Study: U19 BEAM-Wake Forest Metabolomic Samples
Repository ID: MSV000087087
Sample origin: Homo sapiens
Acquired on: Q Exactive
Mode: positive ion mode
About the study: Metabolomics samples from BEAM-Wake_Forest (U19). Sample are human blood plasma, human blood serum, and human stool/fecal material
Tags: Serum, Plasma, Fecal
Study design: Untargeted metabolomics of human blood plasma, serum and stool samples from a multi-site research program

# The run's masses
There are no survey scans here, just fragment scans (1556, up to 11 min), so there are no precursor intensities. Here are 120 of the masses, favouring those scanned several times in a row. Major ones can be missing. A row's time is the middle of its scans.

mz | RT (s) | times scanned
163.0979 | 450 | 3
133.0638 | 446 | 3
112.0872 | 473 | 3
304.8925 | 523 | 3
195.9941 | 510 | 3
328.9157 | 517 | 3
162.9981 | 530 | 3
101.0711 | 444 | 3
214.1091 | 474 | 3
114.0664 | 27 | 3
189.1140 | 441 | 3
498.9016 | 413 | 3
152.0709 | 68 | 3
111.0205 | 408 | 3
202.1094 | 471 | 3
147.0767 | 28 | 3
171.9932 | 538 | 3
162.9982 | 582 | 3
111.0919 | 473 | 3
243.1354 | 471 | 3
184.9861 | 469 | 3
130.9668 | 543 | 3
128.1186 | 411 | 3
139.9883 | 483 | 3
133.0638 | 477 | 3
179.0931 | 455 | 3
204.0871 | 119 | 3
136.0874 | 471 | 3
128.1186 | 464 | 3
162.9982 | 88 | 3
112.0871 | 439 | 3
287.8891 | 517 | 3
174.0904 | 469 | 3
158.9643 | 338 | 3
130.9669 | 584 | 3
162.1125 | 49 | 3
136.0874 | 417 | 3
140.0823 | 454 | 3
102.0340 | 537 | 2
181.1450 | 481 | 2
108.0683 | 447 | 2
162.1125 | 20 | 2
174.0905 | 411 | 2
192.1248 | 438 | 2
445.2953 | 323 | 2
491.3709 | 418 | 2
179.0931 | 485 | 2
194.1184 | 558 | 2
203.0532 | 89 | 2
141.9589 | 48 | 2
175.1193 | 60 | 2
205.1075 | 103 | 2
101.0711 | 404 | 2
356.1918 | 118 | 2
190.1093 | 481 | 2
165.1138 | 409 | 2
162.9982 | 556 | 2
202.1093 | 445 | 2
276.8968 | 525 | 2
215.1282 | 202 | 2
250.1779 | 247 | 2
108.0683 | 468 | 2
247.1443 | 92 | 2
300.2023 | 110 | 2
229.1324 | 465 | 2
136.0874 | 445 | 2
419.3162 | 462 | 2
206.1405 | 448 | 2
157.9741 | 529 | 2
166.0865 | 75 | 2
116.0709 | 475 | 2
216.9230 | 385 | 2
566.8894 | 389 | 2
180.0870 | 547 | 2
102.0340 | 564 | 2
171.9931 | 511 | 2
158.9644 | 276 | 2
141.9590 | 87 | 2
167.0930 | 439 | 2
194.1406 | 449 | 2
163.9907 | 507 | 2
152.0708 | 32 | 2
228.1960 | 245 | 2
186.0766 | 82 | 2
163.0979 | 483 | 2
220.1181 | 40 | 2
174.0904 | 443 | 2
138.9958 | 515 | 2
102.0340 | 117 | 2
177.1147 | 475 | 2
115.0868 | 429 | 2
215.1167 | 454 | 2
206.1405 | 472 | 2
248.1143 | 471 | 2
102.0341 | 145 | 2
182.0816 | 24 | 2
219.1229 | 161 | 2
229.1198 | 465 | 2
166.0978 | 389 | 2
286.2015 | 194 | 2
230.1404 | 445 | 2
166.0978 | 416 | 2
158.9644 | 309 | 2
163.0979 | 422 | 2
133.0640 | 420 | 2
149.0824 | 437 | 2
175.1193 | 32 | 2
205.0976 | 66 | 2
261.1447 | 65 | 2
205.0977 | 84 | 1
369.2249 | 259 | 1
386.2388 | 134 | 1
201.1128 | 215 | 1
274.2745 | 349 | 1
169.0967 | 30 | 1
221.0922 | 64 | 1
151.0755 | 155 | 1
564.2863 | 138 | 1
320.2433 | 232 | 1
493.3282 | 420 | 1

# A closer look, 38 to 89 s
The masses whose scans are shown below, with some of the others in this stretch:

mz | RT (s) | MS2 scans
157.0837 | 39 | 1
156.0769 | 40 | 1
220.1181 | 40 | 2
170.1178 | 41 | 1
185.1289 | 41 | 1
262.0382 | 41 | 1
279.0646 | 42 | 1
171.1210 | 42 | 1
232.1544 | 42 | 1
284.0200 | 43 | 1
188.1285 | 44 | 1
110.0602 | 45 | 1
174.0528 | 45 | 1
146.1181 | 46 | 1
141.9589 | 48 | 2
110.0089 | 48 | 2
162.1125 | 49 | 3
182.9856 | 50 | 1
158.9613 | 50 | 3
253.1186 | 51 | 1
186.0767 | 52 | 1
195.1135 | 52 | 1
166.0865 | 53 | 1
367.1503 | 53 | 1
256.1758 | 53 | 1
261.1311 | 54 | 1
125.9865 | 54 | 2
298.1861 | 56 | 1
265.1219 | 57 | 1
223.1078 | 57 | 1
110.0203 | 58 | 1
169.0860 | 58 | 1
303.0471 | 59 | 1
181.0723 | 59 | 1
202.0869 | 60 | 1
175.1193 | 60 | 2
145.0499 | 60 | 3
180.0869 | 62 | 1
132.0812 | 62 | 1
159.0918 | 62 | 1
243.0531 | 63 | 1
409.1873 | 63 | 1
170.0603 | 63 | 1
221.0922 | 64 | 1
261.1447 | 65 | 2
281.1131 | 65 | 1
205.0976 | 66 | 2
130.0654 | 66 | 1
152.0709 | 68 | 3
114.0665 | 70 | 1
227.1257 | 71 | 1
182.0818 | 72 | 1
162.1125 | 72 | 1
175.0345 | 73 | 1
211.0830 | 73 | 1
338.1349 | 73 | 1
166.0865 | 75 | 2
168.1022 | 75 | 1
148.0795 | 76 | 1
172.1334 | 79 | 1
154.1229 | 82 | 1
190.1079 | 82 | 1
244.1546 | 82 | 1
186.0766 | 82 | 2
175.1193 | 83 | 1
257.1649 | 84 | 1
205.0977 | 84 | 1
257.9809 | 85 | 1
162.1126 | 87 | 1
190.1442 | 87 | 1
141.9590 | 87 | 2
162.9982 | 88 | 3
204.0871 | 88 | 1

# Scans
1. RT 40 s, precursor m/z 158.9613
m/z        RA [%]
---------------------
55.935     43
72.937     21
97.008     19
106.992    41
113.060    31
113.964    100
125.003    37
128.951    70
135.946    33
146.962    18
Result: Reads as salt cluster ion.

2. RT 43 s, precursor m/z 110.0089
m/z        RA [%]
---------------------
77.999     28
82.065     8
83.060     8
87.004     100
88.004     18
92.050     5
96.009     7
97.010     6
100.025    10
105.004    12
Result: Likely magnesium adduct ion: MgC3H4NO2+.

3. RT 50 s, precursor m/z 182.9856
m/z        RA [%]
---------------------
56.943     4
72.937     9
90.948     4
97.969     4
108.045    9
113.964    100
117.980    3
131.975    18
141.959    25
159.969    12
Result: Reads as inorganic or metal-containing ion.

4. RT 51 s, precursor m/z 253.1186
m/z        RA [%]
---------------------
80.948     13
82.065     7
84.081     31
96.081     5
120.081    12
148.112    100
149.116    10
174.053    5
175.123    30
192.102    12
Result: Tentative composition C12H17N2O4+.
Peaks: 82.065 C5H8N+; 84.081 C5H10N+; 96.081 C6H10N+; 120.081 C8H10N+; 148.112 C10H14N+; 175.123 C11H15N2+ (CH2O4 lost); 192.102 C11H14NO2+ (CH3NO2 lost)

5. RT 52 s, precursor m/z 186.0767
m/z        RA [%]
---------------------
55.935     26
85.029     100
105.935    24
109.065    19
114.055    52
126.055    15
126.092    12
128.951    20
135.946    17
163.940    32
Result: Reads as inorganic or metal-containing ion. A better scan would help confirm this.

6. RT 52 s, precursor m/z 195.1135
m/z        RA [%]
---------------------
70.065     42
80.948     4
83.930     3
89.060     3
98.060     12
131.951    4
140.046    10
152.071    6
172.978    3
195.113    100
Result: [M+H]+ of C10H14N2O2; a weak lead is O=C1C2CCCN2C(=O)C2CCCN12 or something close to it.
Peaks: 70.065 C4H8N+; 98.060 C5H8NO+ (C5H7NO lost); 152.071 C8H10NO2+ (C2H5N lost); 195.113 C10H15N2O2+ (precursor)

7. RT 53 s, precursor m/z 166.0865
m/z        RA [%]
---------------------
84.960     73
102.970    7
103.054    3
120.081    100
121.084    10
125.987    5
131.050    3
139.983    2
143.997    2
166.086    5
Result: Likely Phenylalanine, NC(Cc1ccccc1)C(=O)O (C9H11NO2, [M+H]+).
Peaks: 120.081 C8H10N+ phenylalanine immonium; 166.086 C9H12NO2+ (precursor)
Ranked candidates for C9H11NO2 [M+H]+: Phenylalanine, NC(Cc1ccccc1)C(=O)O (83%); something else (17%)

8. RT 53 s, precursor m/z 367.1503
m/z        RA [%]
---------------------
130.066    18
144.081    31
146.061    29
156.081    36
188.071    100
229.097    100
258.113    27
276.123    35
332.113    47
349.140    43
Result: Tentative: 1-beta-D-Glucopyranosyl-L-tryptophan (C17H22N2O7, [M+H]+), NC(Cc1cn(C2OC(CO)C(O)C(O)C2O)c2ccccc12)C(=O)O, or a close isomer.
Peaks: 130.066 C9H8N+; 144.081 C10H10N+; 146.061 C9H8NO+; 156.081 C11H10N+; 188.071 C11H10NO2+; 229.097 C13H13N2O2+; 258.113 C15H16NO3+; 276.123 C15H18NO4+ (C2H5NO3 lost); 332.113 C17H18NO6+ (H2O + NH3 lost)

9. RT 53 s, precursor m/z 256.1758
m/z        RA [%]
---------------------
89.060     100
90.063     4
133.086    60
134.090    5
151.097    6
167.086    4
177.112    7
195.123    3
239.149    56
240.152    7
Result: C10H22O6, seen as [M+NH4]+; assigned to pentaethylene glycol, OCCOCCOCCOCCOCCO. Likely class: Organooxygen compounds.
Peaks: 89.060 C4H9O2+; 133.086 C6H13O3+; 151.097 C6H15O4+; 177.112 C8H17O4+; 239.149 C10H23O6+ (NH3 lost)
Ranked candidates for C10H22O6 [M+NH4]+: pentaethylene glycol, OCCOCCOCCOCCOCCO (91%); something else (9%)

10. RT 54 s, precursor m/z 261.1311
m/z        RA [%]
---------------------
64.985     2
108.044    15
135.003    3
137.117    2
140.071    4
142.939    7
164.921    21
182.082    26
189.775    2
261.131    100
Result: Elutes with scan 9, and together they fit one molecule, C10H22O6, as [M+NH4]+ there and [M+Na]+ here. The ion is then C10H22NaO6+.

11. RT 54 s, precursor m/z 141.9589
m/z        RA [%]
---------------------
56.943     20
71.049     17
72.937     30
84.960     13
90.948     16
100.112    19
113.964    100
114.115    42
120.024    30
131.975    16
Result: Reads as inorganic or metal-containing ion.

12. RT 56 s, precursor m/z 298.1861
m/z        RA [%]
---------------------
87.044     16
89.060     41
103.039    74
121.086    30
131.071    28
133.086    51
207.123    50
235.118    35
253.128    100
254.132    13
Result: Likely formula C12H24O7 ([M+NH4]+, ion C12H28NO7+). Likely class: Carboxylic acids and derivatives.
Peaks: 87.044 C4H7O2+; 89.060 C4H9O2+; 103.039 C4H7O3+; 121.086 C5H13O3+; 131.071 C6H11O3+; 133.086 C6H13O3+; 207.123 C9H19O5+ (C3H9NO2 lost); 235.118 C10H19O6+; 253.128 C10H21O7+ (C2H7N lost)
Ranked candidates for C12H24O7 [M+NH4]+: CCOC(=O)COCCOCCOCCOCCO (48%); something else (52%)

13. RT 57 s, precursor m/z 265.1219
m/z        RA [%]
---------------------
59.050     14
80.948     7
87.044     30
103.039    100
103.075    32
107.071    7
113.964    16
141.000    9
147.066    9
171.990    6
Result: Tentative composition C10H21N2O4S+. Another ion of the same compound would help confirm this.
Peaks: 59.050 C3H7O+; 87.044 C4H7O2+; 103.039 C4H7O3+; 103.075 C5H11O2+; 107.071 C4H11O3+; 113.964 C3NO2S+; 141.000 C6H5O2S+; 147.066 C6H11O4+

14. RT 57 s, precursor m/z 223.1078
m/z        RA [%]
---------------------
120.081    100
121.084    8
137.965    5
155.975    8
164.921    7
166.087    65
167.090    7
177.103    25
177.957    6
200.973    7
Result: C11H14N2O3, seen as [M+H]+. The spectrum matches Glycyl-L-phenylalanine, NCC(=O)NC(Cc1ccccc1)C(=O)O (MSI level 2). Compound class: Carboxylic acids and derivatives.
Peaks: 120.081 C8H10N+ phenylalanine immonium; 166.087 C9H12NO2+ (C2H3NO lost); 177.103 C10H13N2O+ (CH2O2 lost)

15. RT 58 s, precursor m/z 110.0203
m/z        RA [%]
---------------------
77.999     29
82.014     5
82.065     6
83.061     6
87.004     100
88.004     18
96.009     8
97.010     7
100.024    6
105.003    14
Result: Reads as inorganic or metal-containing ion.

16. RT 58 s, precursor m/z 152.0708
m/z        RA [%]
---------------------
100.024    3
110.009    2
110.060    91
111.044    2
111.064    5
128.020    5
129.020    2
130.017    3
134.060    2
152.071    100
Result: Acetaminophen, C8H9NO2, [M+H]+, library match (level 2). SMILES CC(=O)Nc1ccc(O)cc1 The spectrum does not separate it from 3-Acetamidophenol (CC(=O)Nc1cccc(O)c1). Compound class: Benzenoids > Phenols.
Peaks: 110.060 C6H8NO+ (C2H2O lost); 111.044 C6H7O2+ (C2H3N lost); 134.060 C8H8NO+ (H2O lost); 152.071 C8H10NO2+ (precursor)

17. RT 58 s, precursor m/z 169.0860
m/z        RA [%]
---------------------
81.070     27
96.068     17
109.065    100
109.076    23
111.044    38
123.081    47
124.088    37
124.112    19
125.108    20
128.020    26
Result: Precursor loses CH2O2 to 123.081, C2H4O2 to 109.065. By mass alone: 124.088 C6H10N3+, 123.081 C8H11O+, 111.044 C6H7O2+, 109.076 C6H9N2+, 109.065 C7H9O+, 81.070 C6H9+.

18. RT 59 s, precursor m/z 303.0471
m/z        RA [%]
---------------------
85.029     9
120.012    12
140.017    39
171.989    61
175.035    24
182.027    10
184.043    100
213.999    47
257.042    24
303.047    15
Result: Likely formula C11H14N2O4S2 ([M+H]+, ion C11H15N2O4S2+). Likely class: Carboxylic acids and derivatives.
Peaks: 85.029 C4H5O2+; 120.012 C3H6NO2S+; 140.017 C6H6NOS+; 171.989 C6H6NOS2+; 182.027 C8H8NO2S+; 184.043 C8H10NO2S+; 213.999 C8H8NO2S2+ (C3H7NO2 lost); 257.042 C10H13N2O2S2+ (CH2O2 lost); 303.047 C11H15N2O4S2+ (precursor)
Ranked candidates for C11H14N2O4S2 [M+H]+: CC(=O)Nc1ccc(O)c(SSCC(N)C(=O)O)c1 (in silico) (19%); CC(=O)Nc1ccc(O)cc1SSCC(N)C(=O)O (in silico) (3%); something else (78%)

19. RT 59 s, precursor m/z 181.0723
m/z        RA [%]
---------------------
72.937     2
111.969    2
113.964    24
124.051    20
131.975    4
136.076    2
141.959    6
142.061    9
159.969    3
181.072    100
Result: Composition C7H9N4O2+; not identified further.

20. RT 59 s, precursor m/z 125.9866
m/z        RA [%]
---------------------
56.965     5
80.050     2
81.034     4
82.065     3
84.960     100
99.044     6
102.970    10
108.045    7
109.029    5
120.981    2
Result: Likely calcium adduct ion: CaC3H4NO2+.

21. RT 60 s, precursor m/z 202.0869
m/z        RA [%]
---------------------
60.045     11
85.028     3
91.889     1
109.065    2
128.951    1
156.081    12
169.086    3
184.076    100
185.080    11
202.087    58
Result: Best formula C12H11NO2 as [M+H]+; not identified further.
Peaks: 60.045 C2H6NO+; 156.081 C11H10N+ (CH2O2 lost); 184.076 C12H10NO+ (H2O lost); 202.087 C12H12NO2+ (precursor)

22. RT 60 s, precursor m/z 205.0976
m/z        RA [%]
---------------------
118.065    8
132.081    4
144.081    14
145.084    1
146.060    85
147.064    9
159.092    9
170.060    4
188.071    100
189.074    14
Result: Tryptophan, C11H12N2O2, [M+H]+, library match (level 2). SMILES NC(Cc1c[nH]c2ccccc12)C(=O)O Ambiguous: O=C(O)CNCc1c[nH]c2ccccc12 fits too. (Indoles and derivatives).
Peaks: 118.065 C8H8N+ (C3H5NO2 lost); 132.081 C9H10N+ (C2H3NO2 lost); 144.081 C10H10N+ (CH3NO2 lost); 146.060 C9H8NO+ (C2H5NO lost); 159.092 C10H11N2+ (CH2O2 lost); 170.060 C11H8NO+ (H2O + NH3 lost); 188.071 C11H10NO2+ (NH3 lost)

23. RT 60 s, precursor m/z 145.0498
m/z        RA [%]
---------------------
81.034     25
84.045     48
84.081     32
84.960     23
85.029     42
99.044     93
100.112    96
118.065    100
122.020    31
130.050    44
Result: Precursor loses CH2O2 to 99.044, C2H4O2 to 85.029, CH2O2 + H2O to 81.034. By mass alone: 99.044 C5H7O2+, 85.029 C4H5O2+, 84.045 C4H6NO+, 81.034 C5H5O+.

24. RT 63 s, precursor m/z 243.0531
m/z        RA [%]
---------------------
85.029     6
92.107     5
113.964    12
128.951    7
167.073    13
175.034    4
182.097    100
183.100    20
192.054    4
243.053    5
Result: Comes out with scan 22, and the two masses fit one molecule, C11H12N2O2, as [M+H]+ there and [M+K]+ here. So this ion is probably C11H12KN2O2+.

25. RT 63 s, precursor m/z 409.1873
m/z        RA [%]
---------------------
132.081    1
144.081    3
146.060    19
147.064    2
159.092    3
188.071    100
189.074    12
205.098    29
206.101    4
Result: Comes out with scan 22, and together they fit one molecule, C11H12N2O2, as [M+H]+ there and [2M+H]+ here. That would make the ion C22H25N4O4+.
Peaks: 146.060 C9H8NO+; 188.071 C11H10NO2+; 205.098 C11H13N2O2+

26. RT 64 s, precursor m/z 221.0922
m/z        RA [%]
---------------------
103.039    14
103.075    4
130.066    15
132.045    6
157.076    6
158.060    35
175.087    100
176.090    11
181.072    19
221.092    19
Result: Composition C11H13N2O3+; not identified further.
Peaks: 103.039 C4H7O3+; 130.066 C9H8N+ (C2H5NO3 lost); 132.045 C8H6NO+ (C3H7NO2 lost); 157.076 C10H9N2+ (CH2O2 + H2O lost); 158.060 C10H8NO+ (CH5NO2 lost); 175.087 C10H11N2O+ (CH2O2 lost); 221.092 C11H13N2O3+ (precursor)

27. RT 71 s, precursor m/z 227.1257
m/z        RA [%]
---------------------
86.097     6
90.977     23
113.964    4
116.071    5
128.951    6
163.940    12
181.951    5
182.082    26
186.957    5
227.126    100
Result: Reads as inorganic or metal-containing ion. A better scan would help confirm this.

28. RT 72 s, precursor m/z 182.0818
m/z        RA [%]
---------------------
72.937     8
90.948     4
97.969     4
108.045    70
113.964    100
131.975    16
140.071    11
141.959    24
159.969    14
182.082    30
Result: Likely formula C9H11NO3 ([M+H]+, ion C9H12NO3+). Some main peaks are unassigned, so the spectrum may be mixed.

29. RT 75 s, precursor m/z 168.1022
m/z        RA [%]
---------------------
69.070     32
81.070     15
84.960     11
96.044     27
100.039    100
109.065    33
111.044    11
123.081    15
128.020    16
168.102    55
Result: Composition C9H14NO2+; not identified further.
Peaks: 69.070 C5H9+ (C4H5NO2 lost); 81.070 C6H9+ (C3H5NO2 lost); 96.044 C5H6NO+ (C4H8O lost); 100.039 C4H6NO2+ (C5H8 lost); 109.065 C7H9O+ (C2H5NO lost); 111.044 C6H7O2+ (C3H7N lost); 123.081 C8H11O+ (CH3NO lost); 168.102 C9H14NO2+ (precursor)

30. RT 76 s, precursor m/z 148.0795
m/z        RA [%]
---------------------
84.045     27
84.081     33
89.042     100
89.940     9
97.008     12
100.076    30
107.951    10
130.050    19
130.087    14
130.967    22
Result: Likely formula C6H13NOS ([M+H]+, ion C6H14NOS+).
Peaks: 84.045 C4H6NO+; 84.081 C5H10N+ (CH4OS lost); 89.042 C4H9S+ (C2H5NO lost); 100.076 C5H10NO+ (CH4S lost)
Ranked candidates for C6H13NOS [M+H]+: N-(3-methylsulfanylpropyl)acetamide, CSCCCNC(C)=O (17%); something else (83%)

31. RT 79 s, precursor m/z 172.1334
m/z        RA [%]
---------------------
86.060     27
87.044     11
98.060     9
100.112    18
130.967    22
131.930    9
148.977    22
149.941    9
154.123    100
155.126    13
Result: Likely gabapentin, NCC1(CC(=O)O)CCCCC1 or a close isomer (C9H17NO2, [M+H]+).
Peaks: 86.060 C4H8NO+ (C5H10O lost); 87.044 C4H7O2+ (C5H11N lost); 98.060 C5H8NO+ (C4H10O lost); 100.112 C6H14N+ (C3H4O2 lost); 154.123 C9H16NO+ (H2O lost)
Ranked candidates for C9H17NO2 [M+H]+: gabapentin, NCC1(CC(=O)O)CCCCC1 (39%); something else (61%)

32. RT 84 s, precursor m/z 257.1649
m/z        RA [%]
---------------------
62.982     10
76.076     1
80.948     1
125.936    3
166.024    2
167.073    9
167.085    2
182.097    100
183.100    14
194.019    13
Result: Formula candidates: C16H21N2O+ 0.86. The first would be C16H20N2O as [M+H]+.

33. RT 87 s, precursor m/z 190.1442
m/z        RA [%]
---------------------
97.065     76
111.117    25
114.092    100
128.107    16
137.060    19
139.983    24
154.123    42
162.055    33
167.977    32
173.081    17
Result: Tentative composition C9H20NO3+.
Peaks: 97.065 C6H9O+; 111.117 C8H15+ (CH5NO3 lost); 114.092 C6H12NO+ (C3H8O2 lost); 128.107 C7H14NO+ (C2H6O2 lost); 154.123 C9H16NO+ (2 H2O lost)

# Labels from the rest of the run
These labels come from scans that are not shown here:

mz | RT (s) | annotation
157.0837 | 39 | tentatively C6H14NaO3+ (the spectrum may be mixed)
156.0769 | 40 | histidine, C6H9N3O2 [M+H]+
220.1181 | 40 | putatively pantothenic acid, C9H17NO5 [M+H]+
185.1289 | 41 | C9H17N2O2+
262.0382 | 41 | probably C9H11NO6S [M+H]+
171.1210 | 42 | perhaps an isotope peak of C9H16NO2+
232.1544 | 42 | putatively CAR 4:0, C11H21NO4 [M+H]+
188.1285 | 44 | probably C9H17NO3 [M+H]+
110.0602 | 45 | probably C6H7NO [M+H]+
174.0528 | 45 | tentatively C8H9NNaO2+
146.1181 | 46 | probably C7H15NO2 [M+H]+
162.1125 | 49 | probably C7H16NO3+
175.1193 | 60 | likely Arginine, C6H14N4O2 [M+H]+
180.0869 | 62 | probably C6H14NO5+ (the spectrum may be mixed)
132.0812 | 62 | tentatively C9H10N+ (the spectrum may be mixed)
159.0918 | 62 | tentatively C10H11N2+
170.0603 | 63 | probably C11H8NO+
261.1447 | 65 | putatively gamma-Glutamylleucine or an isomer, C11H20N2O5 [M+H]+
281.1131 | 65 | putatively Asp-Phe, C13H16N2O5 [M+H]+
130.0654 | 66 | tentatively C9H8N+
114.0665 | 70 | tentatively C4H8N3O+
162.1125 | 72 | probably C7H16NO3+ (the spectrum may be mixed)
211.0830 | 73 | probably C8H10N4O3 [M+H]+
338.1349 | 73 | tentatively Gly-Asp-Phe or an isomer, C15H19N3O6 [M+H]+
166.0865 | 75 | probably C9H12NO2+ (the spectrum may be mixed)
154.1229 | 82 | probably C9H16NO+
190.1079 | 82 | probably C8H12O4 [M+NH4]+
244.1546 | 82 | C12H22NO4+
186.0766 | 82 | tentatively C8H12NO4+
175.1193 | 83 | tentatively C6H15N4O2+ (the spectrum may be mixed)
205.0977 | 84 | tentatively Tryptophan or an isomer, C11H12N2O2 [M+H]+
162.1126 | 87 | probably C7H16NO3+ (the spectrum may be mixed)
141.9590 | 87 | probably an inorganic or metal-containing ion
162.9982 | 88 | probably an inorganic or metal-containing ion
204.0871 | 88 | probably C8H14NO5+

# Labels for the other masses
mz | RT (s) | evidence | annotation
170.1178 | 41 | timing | probably [M+H-H2O]+ of the molecule that gives 188.1285 (C9H17NO3)
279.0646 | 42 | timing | probably [M+NH4]+ of the molecule that gives 262.0382 (C9H11NO6S)
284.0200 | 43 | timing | probably [M+Na]+ of the molecule that gives 262.0382 (C9H11NO6S)
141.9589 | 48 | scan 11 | probably an inorganic or metal-containing ion
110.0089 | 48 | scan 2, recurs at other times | probably a magnesium adduct ion (perhaps background, or a peak's tail)
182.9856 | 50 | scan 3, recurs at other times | probably an inorganic or metal-containing ion (perhaps background, or a peak's tail)
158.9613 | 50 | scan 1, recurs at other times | probably a salt cluster ion (perhaps background, or a peak's tail)
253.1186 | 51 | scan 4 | tentatively C12H17N2O4+
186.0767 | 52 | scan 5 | probably an inorganic or metal-containing ion
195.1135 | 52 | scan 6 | tentatively O=C1C2CCCN2C(=O)C2CCCN12 or an isomer, C10H14N2O2 [M+H]+
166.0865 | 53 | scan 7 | likely Phenylalanine, C9H11NO2 [M+H]+
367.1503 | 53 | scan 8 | tentatively 1-beta-D-Glucopyranosyl-L-tryptophan or an isomer, C17H22N2O7 [M+H]+
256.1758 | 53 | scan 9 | pentaethylene glycol, C10H22O6 [M+NH4]+, usually a lab contaminant
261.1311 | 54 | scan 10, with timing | probably [M+Na]+ of the molecule that gives 256.1758 (pentaethylene glycol), usually a lab contaminant
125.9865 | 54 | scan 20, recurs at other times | probably a calcium adduct ion (perhaps background, or a peak's tail)
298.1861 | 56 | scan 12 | probably C12H24O7 [M+NH4]+
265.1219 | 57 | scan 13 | tentatively C10H21N2O4S+
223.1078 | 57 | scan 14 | putatively Glycyl-L-phenylalanine, C11H14N2O3 [M+H]+
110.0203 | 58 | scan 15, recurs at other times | probably an inorganic or metal-containing ion (perhaps background, or a peak's tail)
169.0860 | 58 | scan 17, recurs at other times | unassigned (perhaps background, or a peak's tail)
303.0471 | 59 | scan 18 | probably C11H14N2O4S2 [M+H]+
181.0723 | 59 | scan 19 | probably C7H9N4O2+
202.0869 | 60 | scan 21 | probably C12H11NO2 [M+H]+
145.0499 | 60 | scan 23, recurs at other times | unassigned (perhaps background, or a peak's tail)
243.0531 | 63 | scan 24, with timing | probably [M+K]+ of the molecule that gives 205.0976 (putatively Tryptophan or an isomer)
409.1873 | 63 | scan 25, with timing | probably [2M+H]+ of the molecule that gives 205.0976 (putatively Tryptophan or an isomer)
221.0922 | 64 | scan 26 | C11H13N2O3+
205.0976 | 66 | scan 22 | putatively Tryptophan or an isomer, C11H12N2O2 [M+H]+
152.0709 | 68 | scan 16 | putatively Acetaminophen or an isomer, C8H9NO2 [M+H]+
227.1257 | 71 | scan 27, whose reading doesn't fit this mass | unassigned
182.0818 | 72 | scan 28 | probably C9H11NO3 [M+H]+ (the spectrum may be mixed)
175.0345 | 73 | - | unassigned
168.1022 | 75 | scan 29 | C9H14NO2+
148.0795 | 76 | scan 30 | probably C6H13NOS [M+H]+
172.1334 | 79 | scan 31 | likely gabapentin or an isomer, C9H17NO2 [M+H]+
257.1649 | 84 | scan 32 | unassigned
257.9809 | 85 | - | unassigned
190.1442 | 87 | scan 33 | tentatively C9H20NO3+

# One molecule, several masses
- At 41 s, 3 masses probably come from one molecule, C9H11NO6S: 262.0382 [M+H]+, 284.0200 [M+Na]+ and 279.0646 [M+NH4]+.
- At 44 s, 2 masses probably come from one molecule, C9H17NO3: 188.1285 [M+H]+ and 170.1178 [M+H-H2O]+.
- At 53 s, 2 masses probably come from one molecule, pentaethylene glycol (C10H22O6), usually a lab contaminant: 256.1758 [M+NH4]+ and 261.1311 [M+Na]+.
- At 66 s, 3 masses probably come from one molecule, putatively Tryptophan or an isomer (C11H12N2O2): 205.0976 [M+H]+, 243.0531 [M+K]+ and 409.1873 [2M+H]+.